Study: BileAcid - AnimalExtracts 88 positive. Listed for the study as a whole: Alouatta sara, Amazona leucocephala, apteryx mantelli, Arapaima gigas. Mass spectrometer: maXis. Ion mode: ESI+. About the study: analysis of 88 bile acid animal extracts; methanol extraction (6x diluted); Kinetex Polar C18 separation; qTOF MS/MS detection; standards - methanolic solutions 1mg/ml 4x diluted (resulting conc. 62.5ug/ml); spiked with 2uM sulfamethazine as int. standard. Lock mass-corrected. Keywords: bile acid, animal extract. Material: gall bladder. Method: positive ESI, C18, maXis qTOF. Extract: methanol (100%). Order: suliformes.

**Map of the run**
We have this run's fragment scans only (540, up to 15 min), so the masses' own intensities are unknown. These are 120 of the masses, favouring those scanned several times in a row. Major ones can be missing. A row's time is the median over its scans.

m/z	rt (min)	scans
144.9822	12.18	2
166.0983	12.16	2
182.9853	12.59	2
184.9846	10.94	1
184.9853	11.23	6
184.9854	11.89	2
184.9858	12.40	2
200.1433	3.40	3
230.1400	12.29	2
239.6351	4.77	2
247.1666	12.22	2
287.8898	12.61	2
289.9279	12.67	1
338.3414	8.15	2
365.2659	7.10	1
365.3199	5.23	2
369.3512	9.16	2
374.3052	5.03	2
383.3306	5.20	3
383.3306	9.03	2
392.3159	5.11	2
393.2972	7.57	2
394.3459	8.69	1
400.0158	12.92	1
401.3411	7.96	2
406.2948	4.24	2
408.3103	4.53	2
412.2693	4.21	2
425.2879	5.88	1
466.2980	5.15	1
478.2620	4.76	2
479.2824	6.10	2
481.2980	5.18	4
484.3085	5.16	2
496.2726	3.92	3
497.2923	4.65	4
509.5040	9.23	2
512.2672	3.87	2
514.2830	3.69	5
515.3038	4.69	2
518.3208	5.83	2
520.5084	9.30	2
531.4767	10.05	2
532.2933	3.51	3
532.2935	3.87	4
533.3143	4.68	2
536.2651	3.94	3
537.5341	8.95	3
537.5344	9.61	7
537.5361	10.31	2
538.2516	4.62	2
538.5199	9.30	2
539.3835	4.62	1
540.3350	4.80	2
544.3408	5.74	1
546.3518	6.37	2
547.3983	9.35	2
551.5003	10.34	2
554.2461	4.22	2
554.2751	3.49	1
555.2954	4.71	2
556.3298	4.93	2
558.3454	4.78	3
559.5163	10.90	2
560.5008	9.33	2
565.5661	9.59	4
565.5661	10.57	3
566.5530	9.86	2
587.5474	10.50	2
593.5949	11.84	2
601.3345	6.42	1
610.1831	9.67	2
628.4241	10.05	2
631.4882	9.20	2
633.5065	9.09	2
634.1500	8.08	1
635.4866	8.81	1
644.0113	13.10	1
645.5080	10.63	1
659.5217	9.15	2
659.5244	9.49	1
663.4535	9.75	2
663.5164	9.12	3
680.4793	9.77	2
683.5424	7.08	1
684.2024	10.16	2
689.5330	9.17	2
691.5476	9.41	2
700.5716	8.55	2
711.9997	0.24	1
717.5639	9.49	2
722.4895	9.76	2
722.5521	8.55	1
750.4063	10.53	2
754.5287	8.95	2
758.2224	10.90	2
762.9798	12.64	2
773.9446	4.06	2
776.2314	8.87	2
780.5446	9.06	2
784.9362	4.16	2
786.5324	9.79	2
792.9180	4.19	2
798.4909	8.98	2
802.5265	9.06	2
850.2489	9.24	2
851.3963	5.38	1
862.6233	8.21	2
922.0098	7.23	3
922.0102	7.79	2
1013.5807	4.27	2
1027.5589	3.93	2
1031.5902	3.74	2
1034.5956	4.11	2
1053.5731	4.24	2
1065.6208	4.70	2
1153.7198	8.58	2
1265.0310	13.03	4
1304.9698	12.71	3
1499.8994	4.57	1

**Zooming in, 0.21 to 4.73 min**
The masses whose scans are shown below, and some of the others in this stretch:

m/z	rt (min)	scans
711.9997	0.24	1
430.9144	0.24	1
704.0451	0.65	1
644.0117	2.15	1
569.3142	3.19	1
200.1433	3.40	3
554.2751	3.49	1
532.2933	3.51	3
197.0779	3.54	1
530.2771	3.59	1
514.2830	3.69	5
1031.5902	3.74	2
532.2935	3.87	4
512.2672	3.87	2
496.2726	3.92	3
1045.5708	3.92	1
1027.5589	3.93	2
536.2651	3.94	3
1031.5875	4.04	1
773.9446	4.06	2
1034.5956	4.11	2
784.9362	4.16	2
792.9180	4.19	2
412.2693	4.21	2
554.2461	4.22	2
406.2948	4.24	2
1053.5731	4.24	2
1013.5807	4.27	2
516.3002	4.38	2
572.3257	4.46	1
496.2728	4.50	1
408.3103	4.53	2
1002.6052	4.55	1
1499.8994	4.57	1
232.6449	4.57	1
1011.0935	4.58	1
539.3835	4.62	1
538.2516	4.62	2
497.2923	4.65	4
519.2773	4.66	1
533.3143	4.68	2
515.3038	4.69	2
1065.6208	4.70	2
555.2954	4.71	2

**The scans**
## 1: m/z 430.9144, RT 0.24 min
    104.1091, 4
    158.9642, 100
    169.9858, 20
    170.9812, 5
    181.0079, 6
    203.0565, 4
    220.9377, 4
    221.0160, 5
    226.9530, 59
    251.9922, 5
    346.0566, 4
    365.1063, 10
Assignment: Likely salt cluster ion.

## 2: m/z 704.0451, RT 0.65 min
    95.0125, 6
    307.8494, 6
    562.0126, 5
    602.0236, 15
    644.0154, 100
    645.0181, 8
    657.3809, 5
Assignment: Small ions: 95.0125 C5H3O2+.

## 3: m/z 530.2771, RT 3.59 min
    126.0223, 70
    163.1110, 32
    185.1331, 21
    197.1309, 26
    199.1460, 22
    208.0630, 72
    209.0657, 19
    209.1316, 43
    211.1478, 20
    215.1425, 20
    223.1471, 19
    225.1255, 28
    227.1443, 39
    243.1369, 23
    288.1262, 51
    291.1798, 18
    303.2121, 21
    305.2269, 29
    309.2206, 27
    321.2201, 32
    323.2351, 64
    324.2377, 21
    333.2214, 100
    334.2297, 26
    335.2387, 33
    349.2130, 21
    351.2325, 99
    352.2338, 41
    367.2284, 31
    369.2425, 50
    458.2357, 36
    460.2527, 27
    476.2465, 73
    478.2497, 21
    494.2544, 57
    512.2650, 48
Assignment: Ion C26H44NO8S+, likely [M+H]+ of C26H43NO8S; structure open.
Fragment ions: 126.0223 C2H8NO3S+; 163.1110 C11H15O+; 185.1331 C14H17+; 208.0630 C7H14NO4S+; 209.1316 C16H17+; 211.1478 C16H19+; 215.1425 C15H19O+; 223.1471 C17H19+; 243.1369 C16H19O2+; 288.1262 C13H22NO4S+; 291.1798 C14H27O6+; 305.2269 C23H29+; 321.2201 C23H29O+; 333.2214 C24H29O+; 334.2297 C24H30O+•; 335.2387 C21H35OS+; 351.2325 C24H31O2+; 367.2284 C21H35O3S+; 369.2425 C24H33O3+; 458.2357 C26H36NO4S+; 476.2465 C26H38NO5S+ (loss of 3 H2O)
Structure candidates for C26H43NO8S [M+H]+, most likely first: CC(C=CC(=O)NCCS(=O)(=O)O)C1CCC2C3C(O)C(O)C4CC(O)CCC4(C)C3CC(O)C12C (0.16); not listed (0.84)

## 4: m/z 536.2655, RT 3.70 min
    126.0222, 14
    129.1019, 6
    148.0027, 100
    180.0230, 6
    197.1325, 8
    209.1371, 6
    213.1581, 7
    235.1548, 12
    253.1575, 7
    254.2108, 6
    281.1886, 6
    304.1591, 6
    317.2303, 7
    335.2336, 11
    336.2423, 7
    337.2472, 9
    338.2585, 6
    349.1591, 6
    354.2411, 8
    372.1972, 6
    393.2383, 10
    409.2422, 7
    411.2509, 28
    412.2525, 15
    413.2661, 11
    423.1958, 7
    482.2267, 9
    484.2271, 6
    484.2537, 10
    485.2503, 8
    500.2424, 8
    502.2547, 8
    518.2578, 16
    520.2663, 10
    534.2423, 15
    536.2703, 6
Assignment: Ion C26H43NNaO7S+, likely [M+Na]+ of C26H43NO7S; structure open.
Fragment ions: 126.0222 C2H8NO3S+; 253.1575 C18H21O+; 254.2108 C15H28NO2+; 317.2303 C21H33S+; 335.2336 C22H32NaO+; 372.1972 C20H31NNaO2S+; 411.2509 C24H36NaO4+; 412.2525 C22H38NO4S+; 413.2661 C24H38NaO4+; 536.2703 precursor

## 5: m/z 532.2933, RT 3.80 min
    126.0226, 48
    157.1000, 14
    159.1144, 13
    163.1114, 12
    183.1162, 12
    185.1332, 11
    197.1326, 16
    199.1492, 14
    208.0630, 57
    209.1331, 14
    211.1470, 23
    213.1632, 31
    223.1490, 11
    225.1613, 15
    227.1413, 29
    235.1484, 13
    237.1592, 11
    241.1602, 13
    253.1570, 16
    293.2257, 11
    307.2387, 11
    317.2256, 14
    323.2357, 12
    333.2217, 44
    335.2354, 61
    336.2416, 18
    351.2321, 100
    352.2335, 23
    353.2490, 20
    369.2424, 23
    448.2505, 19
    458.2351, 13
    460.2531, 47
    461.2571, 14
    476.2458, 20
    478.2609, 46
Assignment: Ion C26H46NO8S+, likely [M+H]+ of C26H45NO8S; structure open.
Fragment ions: 126.0226 C2H8NO3S+; 163.1114 C11H15O+; 183.1162 C14H15+; 185.1332 C14H17+; 197.1326 C15H17+; 208.0630 C7H14NO4S+; 209.1331 C16H17+; 211.1470 C16H19+; 213.1632 C16H21+; 235.1484 C18H19+; 317.2256 C24H29+; 323.2357 C23H31O+; 333.2217 C24H29O+; 335.2354 C24H31O+; 351.2321 C24H31O2+; 369.2424 C24H33O3+; 448.2505 C25H38NO4S+; 478.2609 C26H40NO5S+ (loss of 3 H2O)
Structure candidates for C26H45NO8S [M+H]+, most likely first: CC(CCC(=O)NCCS(=O)(=O)O)C1CCC2(O)C3C(O)CC4CC(O)CC(O)C4(C)C3CCC12C (0.04); CC(CCC(=O)NCCS(=O)(=O)O)C1CCC2C3C(O)C(O)C4CC(O)CCC4(C)C3CC(O)C12C (in silico) (0.03); CC(CCC(=O)NCCS(=O)(=O)O)C1CCC2C3C(O)CC4CC(O)CC(O)C4(C)C3CC(O)C12C (in silico) (0.03); not listed (0.90)

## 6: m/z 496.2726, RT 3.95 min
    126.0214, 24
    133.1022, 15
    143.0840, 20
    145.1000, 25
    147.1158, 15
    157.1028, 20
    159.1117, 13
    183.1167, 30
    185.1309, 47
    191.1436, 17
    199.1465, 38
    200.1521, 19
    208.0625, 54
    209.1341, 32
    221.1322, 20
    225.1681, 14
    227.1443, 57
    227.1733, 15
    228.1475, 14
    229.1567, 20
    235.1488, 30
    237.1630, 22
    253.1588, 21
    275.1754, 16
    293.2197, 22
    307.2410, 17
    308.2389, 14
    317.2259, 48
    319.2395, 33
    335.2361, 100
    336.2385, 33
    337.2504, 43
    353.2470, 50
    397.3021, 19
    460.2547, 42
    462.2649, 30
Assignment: Appears at about the same time as scan 5, and together they fit one molecule, C26H45NO8S, as [M+H]+ there and [M+H-2H2O]+ here. That would make the ion C26H42NO6S+.

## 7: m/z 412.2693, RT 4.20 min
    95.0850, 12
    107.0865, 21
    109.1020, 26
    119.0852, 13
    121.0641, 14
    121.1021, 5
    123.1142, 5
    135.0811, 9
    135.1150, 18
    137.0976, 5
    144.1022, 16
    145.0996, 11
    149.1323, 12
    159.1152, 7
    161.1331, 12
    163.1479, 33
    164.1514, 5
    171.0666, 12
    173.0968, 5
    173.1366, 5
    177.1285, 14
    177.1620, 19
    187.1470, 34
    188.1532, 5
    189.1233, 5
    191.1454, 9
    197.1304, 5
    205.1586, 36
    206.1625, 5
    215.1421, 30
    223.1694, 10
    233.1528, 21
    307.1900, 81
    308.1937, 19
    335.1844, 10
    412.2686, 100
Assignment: Small ions: 171.0666 C9H7N4+, 163.1479 C12H19+, 149.1323 C11H17+, 144.1022 C7H14NO2+, 119.0852 C9H11+, 95.0850 C7H11+.

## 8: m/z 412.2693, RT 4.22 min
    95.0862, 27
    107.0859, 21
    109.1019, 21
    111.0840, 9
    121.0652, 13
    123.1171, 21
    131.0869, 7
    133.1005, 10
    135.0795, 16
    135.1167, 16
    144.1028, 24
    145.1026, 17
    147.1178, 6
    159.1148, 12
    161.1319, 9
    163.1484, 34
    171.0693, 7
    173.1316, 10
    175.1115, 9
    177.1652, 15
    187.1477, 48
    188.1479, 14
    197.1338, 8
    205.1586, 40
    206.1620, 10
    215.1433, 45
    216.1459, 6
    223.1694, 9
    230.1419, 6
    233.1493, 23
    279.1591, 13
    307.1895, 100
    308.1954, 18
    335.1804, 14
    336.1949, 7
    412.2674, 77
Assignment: Candidate ion formulas, none certain: C22H38NO6+, score 0.56. If C22H38NO6+: fragment formulas: 307.1895 C18H27O4+, 279.1591 C16H23O4+, 223.1694 C14H23O2+, 215.1433 C15H19O+, 205.1586 C14H21O+, 187.1477 C14H19+, 175.1115 C12H15O+, 173.1316 C13H17+, 163.1484 C12H19+, 161.1319 C12H17+, 135.1167 C10H15+, 135.0795 C9H11O+, 133.1005 C10H13+, 123.1171 C9H15+, 121.0652 C8H9O+, 109.1019 C8H13+, 107.0859 C8H11+, 95.0862 C7H11+.

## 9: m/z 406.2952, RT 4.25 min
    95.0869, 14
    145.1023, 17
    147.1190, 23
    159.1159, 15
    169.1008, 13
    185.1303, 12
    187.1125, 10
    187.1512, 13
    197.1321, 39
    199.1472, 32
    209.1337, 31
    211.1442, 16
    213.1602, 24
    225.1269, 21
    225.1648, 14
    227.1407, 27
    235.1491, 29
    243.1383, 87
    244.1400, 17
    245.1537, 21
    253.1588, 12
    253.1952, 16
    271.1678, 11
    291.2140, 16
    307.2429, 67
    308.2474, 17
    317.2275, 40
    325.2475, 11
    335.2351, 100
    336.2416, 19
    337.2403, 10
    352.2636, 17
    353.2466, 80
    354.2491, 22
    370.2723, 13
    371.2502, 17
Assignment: Ion formula C24H40NO4+; adduct and structure open. This scan alone may not settle the call.

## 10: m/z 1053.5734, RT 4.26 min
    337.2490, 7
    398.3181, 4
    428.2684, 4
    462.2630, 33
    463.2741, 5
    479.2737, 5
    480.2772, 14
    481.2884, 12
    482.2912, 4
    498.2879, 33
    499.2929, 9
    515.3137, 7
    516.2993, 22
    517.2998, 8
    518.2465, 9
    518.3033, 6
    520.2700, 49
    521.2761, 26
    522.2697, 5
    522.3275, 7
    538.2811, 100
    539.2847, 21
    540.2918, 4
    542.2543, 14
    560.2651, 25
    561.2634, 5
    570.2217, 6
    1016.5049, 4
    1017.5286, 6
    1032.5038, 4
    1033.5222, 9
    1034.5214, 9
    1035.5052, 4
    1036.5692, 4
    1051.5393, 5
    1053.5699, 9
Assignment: Ion formula C52H90N2NaO14S2+; adduct and structure open. Much of the strong signal is not assigned to this ion.

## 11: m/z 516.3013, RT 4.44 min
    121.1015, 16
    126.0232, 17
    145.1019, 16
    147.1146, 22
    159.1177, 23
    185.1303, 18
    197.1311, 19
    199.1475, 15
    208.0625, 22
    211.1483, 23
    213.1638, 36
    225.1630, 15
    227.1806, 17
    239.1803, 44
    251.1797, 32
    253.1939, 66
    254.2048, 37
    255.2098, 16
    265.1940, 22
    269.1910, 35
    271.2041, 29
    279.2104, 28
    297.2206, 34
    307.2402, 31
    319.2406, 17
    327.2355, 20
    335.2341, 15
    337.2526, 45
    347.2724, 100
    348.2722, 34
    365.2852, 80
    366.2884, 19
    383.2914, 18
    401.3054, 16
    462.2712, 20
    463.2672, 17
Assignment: Ion formula probably C22H46NO12+. The call may need more than this one scan.

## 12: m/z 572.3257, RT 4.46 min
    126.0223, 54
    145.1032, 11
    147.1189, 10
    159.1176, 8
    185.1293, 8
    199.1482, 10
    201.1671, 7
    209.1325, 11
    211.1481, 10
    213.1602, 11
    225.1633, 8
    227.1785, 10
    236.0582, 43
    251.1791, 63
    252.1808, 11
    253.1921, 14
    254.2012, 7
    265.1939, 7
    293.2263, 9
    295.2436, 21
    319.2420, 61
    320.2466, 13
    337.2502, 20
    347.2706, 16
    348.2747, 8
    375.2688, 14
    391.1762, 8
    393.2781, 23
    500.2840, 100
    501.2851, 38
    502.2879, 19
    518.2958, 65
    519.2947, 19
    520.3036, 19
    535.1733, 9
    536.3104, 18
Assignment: Ion formula C29H50NO8S+; adduct and structure open.

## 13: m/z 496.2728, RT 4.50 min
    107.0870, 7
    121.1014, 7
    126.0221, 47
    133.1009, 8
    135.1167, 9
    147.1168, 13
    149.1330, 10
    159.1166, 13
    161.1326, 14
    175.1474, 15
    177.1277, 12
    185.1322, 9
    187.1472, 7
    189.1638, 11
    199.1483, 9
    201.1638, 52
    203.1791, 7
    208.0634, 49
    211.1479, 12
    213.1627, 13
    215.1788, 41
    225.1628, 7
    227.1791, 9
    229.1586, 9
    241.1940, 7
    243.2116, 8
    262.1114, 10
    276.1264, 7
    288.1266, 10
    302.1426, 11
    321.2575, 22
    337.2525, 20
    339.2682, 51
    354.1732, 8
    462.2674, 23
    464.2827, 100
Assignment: Ion formula probably C26H42NO6S+. Another ion of the same compound would help confirm this.
Fragment ions: 121.1014 C9H13+; 126.0221 C2H8NO3S+; 133.1009 C10H13+; 135.1167 C10H15+; 147.1168 C11H15+; 149.1330 C11H17+; 159.1166 C12H15+; 161.1326 C12H17+; 175.1474 C13H19+; 177.1277 C12H17O+; 185.1322 C14H17+; 187.1472 C14H19+; 189.1638 C14H21+; 199.1483 C15H19+; 201.1638 C15H21+; 203.1791 C15H23+; 208.0634 C7H14NO4S+; 211.1479 C16H19+; 213.1627 C16H21+; 215.1788 C16H23+; 225.1628 C17H21+; 227.1791 C17H23+; 229.1586 C16H21O+; 241.1940 C18H25+; 262.1114 C11H20NO4S+; 276.1264 C12H22NO4S+; 288.1266 C13H22NO4S+; 302.1426 C14H24NO4S+; 321.2575 C24H33+; 337.2525 C24H33O+; 339.2682 C24H35O+; 354.1732 C18H28NO4S+

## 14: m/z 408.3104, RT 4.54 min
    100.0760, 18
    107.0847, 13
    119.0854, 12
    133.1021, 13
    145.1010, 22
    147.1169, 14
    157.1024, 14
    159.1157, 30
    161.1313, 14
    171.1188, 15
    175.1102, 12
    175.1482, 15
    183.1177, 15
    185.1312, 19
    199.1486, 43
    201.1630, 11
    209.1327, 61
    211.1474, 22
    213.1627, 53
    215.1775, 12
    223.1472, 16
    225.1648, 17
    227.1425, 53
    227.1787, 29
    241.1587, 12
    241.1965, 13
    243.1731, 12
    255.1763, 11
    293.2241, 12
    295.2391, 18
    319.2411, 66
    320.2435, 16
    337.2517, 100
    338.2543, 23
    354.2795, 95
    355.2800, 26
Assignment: Ion C24H42NO4+, likely [M+H]+ of C24H41NO4; structure open.
Fragment ions: 100.0760 C5H10NO+; 107.0847 C8H11+; 119.0854 C9H11+; 145.1010 C11H13+; 147.1169 C11H15+; 159.1157 C12H15+; 175.1482 C13H19+; 183.1177 C14H15+; 199.1486 C15H19+; 201.1630 C15H21+; 209.1327 C16H17+; 211.1474 C16H19+; 213.1627 C16H21+; 223.1472 C17H19+; 319.2411 C24H31+; 337.2517 C24H33O+; 354.2795 C24H36NO+ (loss of 3 H2O)
Structure candidates for C24H41NO4 [M+H]+, most likely first: CC(CCC(N)=O)C1CCC2C3C(O)CC4CC(O)CCC4(C)C3CC(O)C12C (0.45); CC(CCC(=O)O)C1CCC2C3C(O)CC4CC(N)CCC4(C)C3CC(O)C12C (0.05); not listed (0.50)

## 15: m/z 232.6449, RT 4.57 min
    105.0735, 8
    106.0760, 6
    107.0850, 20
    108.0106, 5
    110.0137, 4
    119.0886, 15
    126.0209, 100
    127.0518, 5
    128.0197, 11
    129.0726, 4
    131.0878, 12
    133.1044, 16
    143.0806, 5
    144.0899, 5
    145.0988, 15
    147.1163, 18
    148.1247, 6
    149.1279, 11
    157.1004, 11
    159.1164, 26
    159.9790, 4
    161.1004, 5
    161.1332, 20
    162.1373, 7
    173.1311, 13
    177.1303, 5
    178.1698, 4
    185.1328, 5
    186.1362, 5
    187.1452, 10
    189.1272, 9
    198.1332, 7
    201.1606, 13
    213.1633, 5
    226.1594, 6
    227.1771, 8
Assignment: Unassigned.

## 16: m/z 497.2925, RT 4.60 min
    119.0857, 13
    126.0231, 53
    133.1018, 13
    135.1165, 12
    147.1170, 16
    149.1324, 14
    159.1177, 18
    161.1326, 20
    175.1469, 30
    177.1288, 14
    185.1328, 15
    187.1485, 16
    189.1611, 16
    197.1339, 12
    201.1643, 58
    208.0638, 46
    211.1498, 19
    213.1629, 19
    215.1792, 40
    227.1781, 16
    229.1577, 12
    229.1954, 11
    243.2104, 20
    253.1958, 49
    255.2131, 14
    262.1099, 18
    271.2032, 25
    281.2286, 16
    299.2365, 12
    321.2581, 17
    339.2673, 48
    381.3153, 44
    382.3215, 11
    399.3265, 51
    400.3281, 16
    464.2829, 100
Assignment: Ion formula C27H45O6S+; adduct and structure open. This scan alone may not settle the call.
Fragment ions: 119.0857 C9H11+; 133.1018 C10H13+; 135.1165 C10H15+; 147.1170 C11H15+; 149.1324 C11H17+; 161.1326 C12H17+; 185.1328 C14H17+; 187.1485 C14H19+; 201.1643 C15H21+; 213.1629 C16H21+; 215.1792 C16H23+; 229.1577 C16H21O+; 229.1954 C17H25+; 243.2104 C18H27+; 253.1958 C19H25+; 255.2131 C16H31S+; 281.2286 C18H33S+; 299.2365 C21H31O+; 321.2581 C24H33+; 339.2673 C24H35O+; 399.3265 C27H43O2+ (loss of H2O4S)

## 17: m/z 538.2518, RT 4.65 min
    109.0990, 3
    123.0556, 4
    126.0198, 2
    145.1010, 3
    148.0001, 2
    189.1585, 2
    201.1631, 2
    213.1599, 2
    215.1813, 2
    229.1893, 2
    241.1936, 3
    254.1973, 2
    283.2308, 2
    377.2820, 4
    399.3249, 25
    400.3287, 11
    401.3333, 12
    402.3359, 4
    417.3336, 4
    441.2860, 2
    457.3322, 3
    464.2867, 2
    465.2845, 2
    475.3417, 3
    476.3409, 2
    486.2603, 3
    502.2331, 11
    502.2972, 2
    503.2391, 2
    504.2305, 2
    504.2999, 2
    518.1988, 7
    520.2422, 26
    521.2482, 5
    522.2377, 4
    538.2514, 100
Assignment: Neutral losses: H2O to 520.2422. Small ions: 145.1010 C11H13+, 123.0556 C6H7N2O+.

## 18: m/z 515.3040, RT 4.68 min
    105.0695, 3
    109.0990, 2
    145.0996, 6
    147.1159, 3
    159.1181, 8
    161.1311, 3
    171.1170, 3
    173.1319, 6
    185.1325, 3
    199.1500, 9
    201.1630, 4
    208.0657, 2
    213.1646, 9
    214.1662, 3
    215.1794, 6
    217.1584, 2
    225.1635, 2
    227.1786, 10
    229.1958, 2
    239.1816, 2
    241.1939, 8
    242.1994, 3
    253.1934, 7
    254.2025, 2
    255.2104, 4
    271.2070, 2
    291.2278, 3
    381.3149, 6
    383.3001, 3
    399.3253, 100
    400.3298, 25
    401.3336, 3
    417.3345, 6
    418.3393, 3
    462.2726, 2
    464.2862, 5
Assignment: Ion formula probably C27H47O7S+. This scan alone may not settle the call.

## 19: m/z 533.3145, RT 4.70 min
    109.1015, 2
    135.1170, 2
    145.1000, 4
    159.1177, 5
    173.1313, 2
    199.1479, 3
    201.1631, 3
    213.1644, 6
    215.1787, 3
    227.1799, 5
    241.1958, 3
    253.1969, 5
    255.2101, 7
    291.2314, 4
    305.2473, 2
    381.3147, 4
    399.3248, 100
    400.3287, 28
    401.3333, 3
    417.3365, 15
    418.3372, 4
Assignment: Ion formula C27H49O8S+; adduct and structure open. Much of the strong signal is not assigned to this ion.

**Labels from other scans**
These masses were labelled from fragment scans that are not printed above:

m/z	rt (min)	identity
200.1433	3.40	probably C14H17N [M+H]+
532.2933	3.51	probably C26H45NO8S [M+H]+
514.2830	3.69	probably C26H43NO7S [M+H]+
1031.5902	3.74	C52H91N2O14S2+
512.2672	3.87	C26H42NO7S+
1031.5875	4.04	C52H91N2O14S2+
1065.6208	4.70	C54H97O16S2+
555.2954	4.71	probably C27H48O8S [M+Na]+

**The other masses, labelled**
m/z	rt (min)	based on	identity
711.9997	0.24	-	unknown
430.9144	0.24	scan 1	probably a salt cluster ion
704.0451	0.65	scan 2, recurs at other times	unknown (perhaps background, or a peak's tail)
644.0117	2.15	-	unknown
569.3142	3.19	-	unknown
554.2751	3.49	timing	probably [M+Na]+ of the molecule that gives 532.2933 (C26H45NO8S)
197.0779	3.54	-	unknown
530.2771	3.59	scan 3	probably C26H43NO8S [M+H]+
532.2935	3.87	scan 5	probably C26H45NO8S [M+H]+
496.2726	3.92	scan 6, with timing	probably [M+H-2H2O]+ of the molecule that gives 532.2935 (C26H45NO8S)
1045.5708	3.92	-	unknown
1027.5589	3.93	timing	probably [2M+H]+ of the molecule that gives 536.2651 (C26H43NO7S)
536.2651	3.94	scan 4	probably C26H43NO7S [M+Na]+
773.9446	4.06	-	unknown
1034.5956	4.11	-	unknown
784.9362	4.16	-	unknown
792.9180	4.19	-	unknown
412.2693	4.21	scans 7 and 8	unknown
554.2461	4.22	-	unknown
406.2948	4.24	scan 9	probably C24H40NO4+
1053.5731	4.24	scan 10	probably C52H90N2NaO14S2+ (the spectrum may be mixed)
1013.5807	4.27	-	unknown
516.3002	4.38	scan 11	tentatively C22H46NO12+
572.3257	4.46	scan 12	probably C29H50NO8S+
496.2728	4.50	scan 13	tentatively C26H42NO6S+
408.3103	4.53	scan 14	probably C24H41NO4 [M+H]+
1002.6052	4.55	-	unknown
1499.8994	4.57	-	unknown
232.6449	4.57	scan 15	unknown
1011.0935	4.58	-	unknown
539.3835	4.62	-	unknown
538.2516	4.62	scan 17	unknown
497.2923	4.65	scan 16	probably C27H45O6S+
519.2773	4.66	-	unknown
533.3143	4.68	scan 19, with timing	probably [M+H]+ of the molecule that gives 555.2954 (C27H48O8S)
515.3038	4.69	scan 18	tentatively C27H47O7S+

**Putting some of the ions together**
- At 3.51 min, 2 masses probably come from one molecule, C26H45NO8S: 532.2933 [M+H]+ and 554.2751 [M+Na]+.
- At 3.87 min, 2 masses probably come from one molecule, C26H45NO8S: 532.2935 [M+H]+ and 496.2726 [M+H-2H2O]+.
- At 3.94 min, 2 masses probably come from one molecule, C26H43NO7S: 536.2651 [M+Na]+ and 1027.5589 [2M+H]+.
- At 4.71 min, 2 masses probably come from one molecule, C27H48O8S: 555.2954 [M+Na]+ and 533.3143 [M+H]+.